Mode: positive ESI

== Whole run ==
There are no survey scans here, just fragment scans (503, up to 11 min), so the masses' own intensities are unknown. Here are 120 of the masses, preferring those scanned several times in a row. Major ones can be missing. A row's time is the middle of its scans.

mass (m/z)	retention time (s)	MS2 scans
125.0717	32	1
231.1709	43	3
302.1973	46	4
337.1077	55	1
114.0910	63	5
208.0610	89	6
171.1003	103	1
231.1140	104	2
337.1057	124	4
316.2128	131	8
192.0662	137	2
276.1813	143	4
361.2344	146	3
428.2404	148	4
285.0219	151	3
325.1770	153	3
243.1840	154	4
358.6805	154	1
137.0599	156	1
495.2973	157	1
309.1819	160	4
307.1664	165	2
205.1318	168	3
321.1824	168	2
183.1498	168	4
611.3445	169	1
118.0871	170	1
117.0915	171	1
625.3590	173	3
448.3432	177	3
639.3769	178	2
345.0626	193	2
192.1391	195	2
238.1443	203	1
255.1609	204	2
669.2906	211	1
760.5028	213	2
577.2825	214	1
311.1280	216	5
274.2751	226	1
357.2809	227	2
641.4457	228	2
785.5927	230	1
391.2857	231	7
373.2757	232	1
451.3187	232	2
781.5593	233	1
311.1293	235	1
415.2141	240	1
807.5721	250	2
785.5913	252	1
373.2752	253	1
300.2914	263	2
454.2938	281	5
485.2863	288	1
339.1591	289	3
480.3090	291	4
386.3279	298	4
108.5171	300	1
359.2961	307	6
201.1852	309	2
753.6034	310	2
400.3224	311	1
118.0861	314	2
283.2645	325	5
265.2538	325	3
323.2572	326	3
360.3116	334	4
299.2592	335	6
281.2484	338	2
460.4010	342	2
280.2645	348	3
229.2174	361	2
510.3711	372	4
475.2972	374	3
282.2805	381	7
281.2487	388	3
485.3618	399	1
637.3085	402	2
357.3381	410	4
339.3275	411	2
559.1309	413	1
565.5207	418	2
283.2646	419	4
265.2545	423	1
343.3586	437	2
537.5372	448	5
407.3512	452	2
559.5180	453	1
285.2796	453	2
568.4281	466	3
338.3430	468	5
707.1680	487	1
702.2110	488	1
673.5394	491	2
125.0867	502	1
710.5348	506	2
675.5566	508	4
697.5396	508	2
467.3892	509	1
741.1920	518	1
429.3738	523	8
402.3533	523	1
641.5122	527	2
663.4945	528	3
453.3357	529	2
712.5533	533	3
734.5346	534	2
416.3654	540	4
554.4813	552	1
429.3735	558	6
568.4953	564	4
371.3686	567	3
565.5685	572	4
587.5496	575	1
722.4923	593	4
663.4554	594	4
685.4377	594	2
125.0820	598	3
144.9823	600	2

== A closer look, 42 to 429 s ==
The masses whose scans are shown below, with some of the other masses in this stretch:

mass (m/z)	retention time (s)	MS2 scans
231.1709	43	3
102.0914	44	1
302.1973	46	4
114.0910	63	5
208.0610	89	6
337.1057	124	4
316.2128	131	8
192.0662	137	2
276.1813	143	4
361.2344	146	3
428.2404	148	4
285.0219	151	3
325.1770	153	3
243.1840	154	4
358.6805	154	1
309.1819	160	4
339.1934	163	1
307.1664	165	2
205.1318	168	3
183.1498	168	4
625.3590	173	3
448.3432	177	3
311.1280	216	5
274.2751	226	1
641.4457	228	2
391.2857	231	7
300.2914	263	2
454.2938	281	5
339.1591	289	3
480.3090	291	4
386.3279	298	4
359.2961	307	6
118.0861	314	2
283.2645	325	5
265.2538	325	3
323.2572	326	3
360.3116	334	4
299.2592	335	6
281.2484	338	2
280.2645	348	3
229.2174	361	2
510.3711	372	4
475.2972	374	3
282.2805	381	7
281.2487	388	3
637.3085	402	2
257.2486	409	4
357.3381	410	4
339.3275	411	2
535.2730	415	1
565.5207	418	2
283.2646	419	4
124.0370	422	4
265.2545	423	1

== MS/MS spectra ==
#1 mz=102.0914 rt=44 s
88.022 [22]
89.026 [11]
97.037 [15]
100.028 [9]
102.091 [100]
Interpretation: Ion formula probably C5H12NO+.

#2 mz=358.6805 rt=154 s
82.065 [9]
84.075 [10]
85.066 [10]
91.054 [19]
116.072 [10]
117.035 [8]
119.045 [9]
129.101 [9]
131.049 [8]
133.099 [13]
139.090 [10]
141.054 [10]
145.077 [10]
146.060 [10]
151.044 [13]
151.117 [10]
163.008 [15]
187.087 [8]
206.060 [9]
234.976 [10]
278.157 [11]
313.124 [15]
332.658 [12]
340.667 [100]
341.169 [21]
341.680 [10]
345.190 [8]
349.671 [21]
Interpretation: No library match. No confident formula. Low-mass fragments fit 91.054 C7H7+, 85.066 C5H9O+, 82.065 C5H8N+. Often a marker: 91.054 (benzyl or tropylium); isomers are possible.

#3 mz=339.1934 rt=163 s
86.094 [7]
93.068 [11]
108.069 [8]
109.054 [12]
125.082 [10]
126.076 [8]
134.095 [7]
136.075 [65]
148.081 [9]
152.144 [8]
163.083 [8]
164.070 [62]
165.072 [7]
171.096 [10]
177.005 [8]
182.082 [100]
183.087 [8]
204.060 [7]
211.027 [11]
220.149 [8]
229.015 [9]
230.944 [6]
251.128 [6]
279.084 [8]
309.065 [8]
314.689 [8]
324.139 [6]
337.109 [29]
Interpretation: Ion formula probably C17H27N2O5+. This scan alone may not settle the call.
Peak assignments: 251.128 = C14H19O4+ | 182.082 = C9H12NO3+ | 164.070 = C9H10NO2+ | 152.144 = C10H18N+ | 136.075 = C8H10NO+

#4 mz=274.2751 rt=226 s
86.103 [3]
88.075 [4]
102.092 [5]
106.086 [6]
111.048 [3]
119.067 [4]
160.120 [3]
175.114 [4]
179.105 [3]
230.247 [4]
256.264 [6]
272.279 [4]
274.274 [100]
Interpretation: [M+H]+ of C16H35NO2; a weak lead is Lauryldiethanolamine, CCCCCCCCCCCCN(CCO)CCO or something close to it.
Structure candidates, most likely first: Lauryldiethanolamine, CCCCCCCCCCCCN(CCO)CCO as [M+H]+: 34% | Palmitic acid, CCCCCCCCCCCCCCCC(=O)O as [M+NH4]+: 5% | other: 61%
Peak assignments: 274.274 = C16H36NO2+ precursor | 256.264 = C16H34NO+ | 230.247 = C14H32NO+ | 106.086 = C4H12NO2+ | 102.092 = C5H12NO+ | 88.075 = C4H10NO+

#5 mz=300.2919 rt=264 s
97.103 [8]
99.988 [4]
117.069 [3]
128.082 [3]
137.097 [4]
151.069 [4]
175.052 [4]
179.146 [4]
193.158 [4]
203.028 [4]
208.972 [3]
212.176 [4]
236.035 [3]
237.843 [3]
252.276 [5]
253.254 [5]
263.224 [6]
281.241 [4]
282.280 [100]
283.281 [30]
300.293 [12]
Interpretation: The ion is C18H38NO2+. This scan alone may not settle the call.
Peak assignments: 300.293 = C18H38NO2+ precursor | 282.280 = C18H36NO+ | 253.254 = C17H33O+

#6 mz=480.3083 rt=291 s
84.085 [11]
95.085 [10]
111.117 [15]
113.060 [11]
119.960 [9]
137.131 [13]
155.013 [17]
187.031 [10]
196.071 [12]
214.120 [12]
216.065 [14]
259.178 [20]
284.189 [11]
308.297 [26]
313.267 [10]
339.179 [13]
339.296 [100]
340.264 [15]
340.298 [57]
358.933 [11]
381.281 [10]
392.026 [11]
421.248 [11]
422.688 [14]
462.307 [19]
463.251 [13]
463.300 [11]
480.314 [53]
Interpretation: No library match. No confident formula. Low-mass fragments fit 113.060 C6H9O2+, 111.117 C8H15+.

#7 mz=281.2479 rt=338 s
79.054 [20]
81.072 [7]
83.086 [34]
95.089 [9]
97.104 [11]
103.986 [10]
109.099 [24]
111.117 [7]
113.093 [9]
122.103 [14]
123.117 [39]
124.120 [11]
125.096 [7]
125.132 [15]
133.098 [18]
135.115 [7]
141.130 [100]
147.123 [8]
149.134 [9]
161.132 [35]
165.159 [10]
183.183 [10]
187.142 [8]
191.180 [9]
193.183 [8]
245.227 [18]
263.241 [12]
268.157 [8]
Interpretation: The ion is C18H33O2+. Much of the strong signal is not assigned to this ion.

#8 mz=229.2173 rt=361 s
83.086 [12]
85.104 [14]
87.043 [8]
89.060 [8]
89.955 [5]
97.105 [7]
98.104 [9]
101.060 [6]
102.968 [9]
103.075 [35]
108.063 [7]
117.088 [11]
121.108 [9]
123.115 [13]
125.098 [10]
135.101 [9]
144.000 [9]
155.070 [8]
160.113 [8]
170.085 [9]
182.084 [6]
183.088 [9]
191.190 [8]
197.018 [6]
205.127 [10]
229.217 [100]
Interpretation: Ion C14H29O2+, likely [M+H]+ of C14H28O2; structure open.

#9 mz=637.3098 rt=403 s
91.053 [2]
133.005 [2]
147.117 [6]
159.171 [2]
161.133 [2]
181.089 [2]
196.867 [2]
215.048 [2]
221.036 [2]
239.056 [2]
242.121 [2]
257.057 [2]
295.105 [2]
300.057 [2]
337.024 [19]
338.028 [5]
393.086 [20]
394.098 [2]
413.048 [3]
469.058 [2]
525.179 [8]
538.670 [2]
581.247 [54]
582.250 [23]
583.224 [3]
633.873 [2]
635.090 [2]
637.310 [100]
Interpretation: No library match. No confident formula. Precursor loses C4H8 to 581.247. Low-mass fragments fit 147.117 C11H15+.

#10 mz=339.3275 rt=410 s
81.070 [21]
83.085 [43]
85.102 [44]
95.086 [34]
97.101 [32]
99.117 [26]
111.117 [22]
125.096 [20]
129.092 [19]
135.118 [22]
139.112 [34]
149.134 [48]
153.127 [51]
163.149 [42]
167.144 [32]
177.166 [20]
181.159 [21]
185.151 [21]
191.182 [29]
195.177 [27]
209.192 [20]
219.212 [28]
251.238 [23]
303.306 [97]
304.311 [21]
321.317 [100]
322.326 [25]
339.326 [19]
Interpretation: The ion is C22H43O2+.
Peak assignments: 339.326 = C22H43O2+ precursor | 303.306 = C22H39+ | 251.238 = C17H31O+ | 181.159 = C12H21O+ | 167.144 = C11H19O+ | 153.127 = C10H17O+ | 139.112 = C9H15O+ | 135.118 = C10H15+ | 129.092 = C7H13O2+ | 125.096 = C8H13O+ | 111.117 = C8H15+ | 99.117 = C7H15+ | 97.101 = C7H13+ | 95.086 = C7H11+ | 85.102 = C6H13+ | 83.085 = C6H11+ | 81.070 = C6H9+

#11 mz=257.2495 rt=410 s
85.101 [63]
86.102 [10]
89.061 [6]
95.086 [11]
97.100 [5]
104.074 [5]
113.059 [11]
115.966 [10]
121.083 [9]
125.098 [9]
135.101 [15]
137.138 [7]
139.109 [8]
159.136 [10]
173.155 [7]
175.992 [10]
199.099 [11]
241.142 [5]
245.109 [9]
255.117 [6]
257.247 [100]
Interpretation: The ion is C16H33O2+. This scan alone may not settle the call.

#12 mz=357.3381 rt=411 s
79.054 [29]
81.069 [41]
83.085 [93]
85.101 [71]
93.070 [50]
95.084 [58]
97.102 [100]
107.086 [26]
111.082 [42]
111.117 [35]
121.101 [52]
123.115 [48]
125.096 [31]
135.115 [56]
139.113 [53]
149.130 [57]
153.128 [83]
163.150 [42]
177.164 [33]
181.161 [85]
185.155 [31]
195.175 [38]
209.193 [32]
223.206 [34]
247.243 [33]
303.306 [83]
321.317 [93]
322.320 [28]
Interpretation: Ion C22H45O3+, likely [M+H]+ of C22H44O3; structure open.

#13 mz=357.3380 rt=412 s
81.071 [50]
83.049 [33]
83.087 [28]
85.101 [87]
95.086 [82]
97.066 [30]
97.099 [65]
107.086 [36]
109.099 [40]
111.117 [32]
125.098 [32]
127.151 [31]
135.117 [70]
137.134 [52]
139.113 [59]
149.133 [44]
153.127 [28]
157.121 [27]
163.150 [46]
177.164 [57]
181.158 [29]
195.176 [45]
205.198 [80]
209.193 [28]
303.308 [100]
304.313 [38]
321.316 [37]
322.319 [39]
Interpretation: The ion is C22H45O3+. Another ion of the same compound would help confirm this.

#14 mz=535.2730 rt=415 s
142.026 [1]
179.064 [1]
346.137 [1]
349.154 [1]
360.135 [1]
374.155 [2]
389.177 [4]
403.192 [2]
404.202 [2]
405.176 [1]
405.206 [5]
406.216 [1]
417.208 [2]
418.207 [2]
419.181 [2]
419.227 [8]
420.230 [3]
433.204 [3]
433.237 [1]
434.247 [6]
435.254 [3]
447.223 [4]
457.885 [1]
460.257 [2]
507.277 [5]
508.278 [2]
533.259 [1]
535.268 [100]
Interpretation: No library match. No confident formula. Precursor loses CO to 507.277.

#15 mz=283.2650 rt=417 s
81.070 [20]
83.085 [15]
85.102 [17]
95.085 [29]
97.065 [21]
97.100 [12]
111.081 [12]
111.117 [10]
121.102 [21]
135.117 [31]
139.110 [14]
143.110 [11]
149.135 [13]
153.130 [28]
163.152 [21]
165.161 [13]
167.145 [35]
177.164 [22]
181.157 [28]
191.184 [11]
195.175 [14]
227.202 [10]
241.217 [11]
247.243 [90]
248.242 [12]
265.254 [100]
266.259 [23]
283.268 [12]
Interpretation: The ion is C18H35O2+. This scan alone may not settle the call.

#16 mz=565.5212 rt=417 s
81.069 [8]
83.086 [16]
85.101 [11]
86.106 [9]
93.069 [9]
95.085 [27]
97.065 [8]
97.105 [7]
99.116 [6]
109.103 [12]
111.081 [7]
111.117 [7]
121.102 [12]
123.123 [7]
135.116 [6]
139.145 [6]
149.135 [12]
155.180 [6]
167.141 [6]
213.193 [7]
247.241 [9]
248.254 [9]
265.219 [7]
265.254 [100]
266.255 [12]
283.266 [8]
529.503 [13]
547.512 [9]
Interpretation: The ion is C36H69O4+. This scan alone may not settle the call.

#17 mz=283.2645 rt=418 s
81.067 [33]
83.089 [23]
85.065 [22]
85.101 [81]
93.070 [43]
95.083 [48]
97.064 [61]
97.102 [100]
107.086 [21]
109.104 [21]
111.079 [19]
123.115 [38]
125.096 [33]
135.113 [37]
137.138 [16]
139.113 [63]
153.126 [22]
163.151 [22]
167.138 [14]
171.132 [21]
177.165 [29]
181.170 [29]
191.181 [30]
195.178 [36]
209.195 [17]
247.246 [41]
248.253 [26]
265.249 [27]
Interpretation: The ion is C18H35O2+. Much of the strong signal is not assigned to this ion.

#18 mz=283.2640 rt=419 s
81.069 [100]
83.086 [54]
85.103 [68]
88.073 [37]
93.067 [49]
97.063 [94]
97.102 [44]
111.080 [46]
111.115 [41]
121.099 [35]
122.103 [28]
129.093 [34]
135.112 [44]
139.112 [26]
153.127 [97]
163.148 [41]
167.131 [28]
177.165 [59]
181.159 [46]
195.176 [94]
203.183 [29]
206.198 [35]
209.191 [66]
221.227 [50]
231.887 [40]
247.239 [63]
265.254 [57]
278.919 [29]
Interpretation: The ion is C18H35O2+. Much of the strong signal is not assigned to this ion.

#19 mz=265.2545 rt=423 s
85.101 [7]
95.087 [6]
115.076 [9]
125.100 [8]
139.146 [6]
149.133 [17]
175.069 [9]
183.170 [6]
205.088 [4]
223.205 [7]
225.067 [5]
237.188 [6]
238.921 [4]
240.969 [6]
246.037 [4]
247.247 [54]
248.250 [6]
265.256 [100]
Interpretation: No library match. No confident formula. Low-mass fragments fit 149.133 C11H17+, 85.101 C6H13+.

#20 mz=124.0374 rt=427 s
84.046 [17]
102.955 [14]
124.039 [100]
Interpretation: Ion formula probably C4H7NNaO2+. This scan alone may not settle the call.

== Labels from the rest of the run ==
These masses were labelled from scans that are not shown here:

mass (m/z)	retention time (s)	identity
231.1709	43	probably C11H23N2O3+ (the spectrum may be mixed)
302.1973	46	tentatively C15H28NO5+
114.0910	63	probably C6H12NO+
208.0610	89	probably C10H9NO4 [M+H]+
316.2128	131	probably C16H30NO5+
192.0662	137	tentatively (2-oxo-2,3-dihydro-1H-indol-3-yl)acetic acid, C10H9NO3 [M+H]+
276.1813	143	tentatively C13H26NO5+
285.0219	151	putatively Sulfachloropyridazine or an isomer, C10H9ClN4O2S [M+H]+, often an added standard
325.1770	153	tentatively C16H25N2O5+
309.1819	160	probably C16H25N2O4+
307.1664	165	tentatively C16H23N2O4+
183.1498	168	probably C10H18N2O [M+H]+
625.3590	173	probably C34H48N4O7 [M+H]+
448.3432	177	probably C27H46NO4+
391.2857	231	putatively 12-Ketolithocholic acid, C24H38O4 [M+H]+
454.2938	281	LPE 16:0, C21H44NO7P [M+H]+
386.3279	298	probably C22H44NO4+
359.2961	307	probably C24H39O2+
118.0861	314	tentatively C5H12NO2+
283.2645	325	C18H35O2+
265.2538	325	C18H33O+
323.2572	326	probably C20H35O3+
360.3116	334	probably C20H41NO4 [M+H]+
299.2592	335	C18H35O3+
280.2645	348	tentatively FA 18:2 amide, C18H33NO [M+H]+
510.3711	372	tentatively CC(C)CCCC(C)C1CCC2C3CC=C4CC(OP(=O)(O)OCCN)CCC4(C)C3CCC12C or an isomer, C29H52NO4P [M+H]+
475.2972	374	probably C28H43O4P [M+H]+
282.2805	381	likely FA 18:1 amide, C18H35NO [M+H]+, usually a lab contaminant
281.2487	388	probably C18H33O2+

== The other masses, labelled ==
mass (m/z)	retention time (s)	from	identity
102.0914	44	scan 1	tentatively C5H12NO+
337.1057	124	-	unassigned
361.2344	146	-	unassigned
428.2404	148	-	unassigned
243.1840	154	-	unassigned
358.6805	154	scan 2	unassigned
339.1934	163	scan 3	tentatively C17H27N2O5+
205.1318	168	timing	probably [M+Na]+ of the molecule that gives 183.1498 (C10H18N2O)
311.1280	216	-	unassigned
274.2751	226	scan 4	tentatively Lauryldiethanolamine or an isomer, C16H35NO2 [M+H]+, usually a lab contaminant
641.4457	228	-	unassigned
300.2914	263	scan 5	probably C18H38NO2+
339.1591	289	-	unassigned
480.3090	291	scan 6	unassigned
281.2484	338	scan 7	probably C18H33O2+ (the spectrum may be mixed)
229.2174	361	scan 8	probably C14H28O2 [M+H]+
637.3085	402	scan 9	unassigned
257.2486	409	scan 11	probably C16H33O2+
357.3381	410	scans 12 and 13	probably C22H44O3 [M+H]+
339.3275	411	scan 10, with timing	probably [M+H-H2O]+ of the molecule that gives 357.3381 (C22H44O3)
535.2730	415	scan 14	unassigned
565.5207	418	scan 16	probably C36H69O4+
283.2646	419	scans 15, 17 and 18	probably C18H35O2+
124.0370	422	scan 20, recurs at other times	tentatively C4H7NNaO2+ (perhaps background, or a peak's tail)
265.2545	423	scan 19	unassigned

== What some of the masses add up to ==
- At 168 s, 2 masses probably come from one molecule, C10H18N2O: 183.1498 [M+H]+ and 205.1318 [M+Na]+.
- At 410 s, 2 masses probably come from one molecule, C22H44O3: 357.3381 [M+H]+ and 339.3275 [M+H-H2O]+.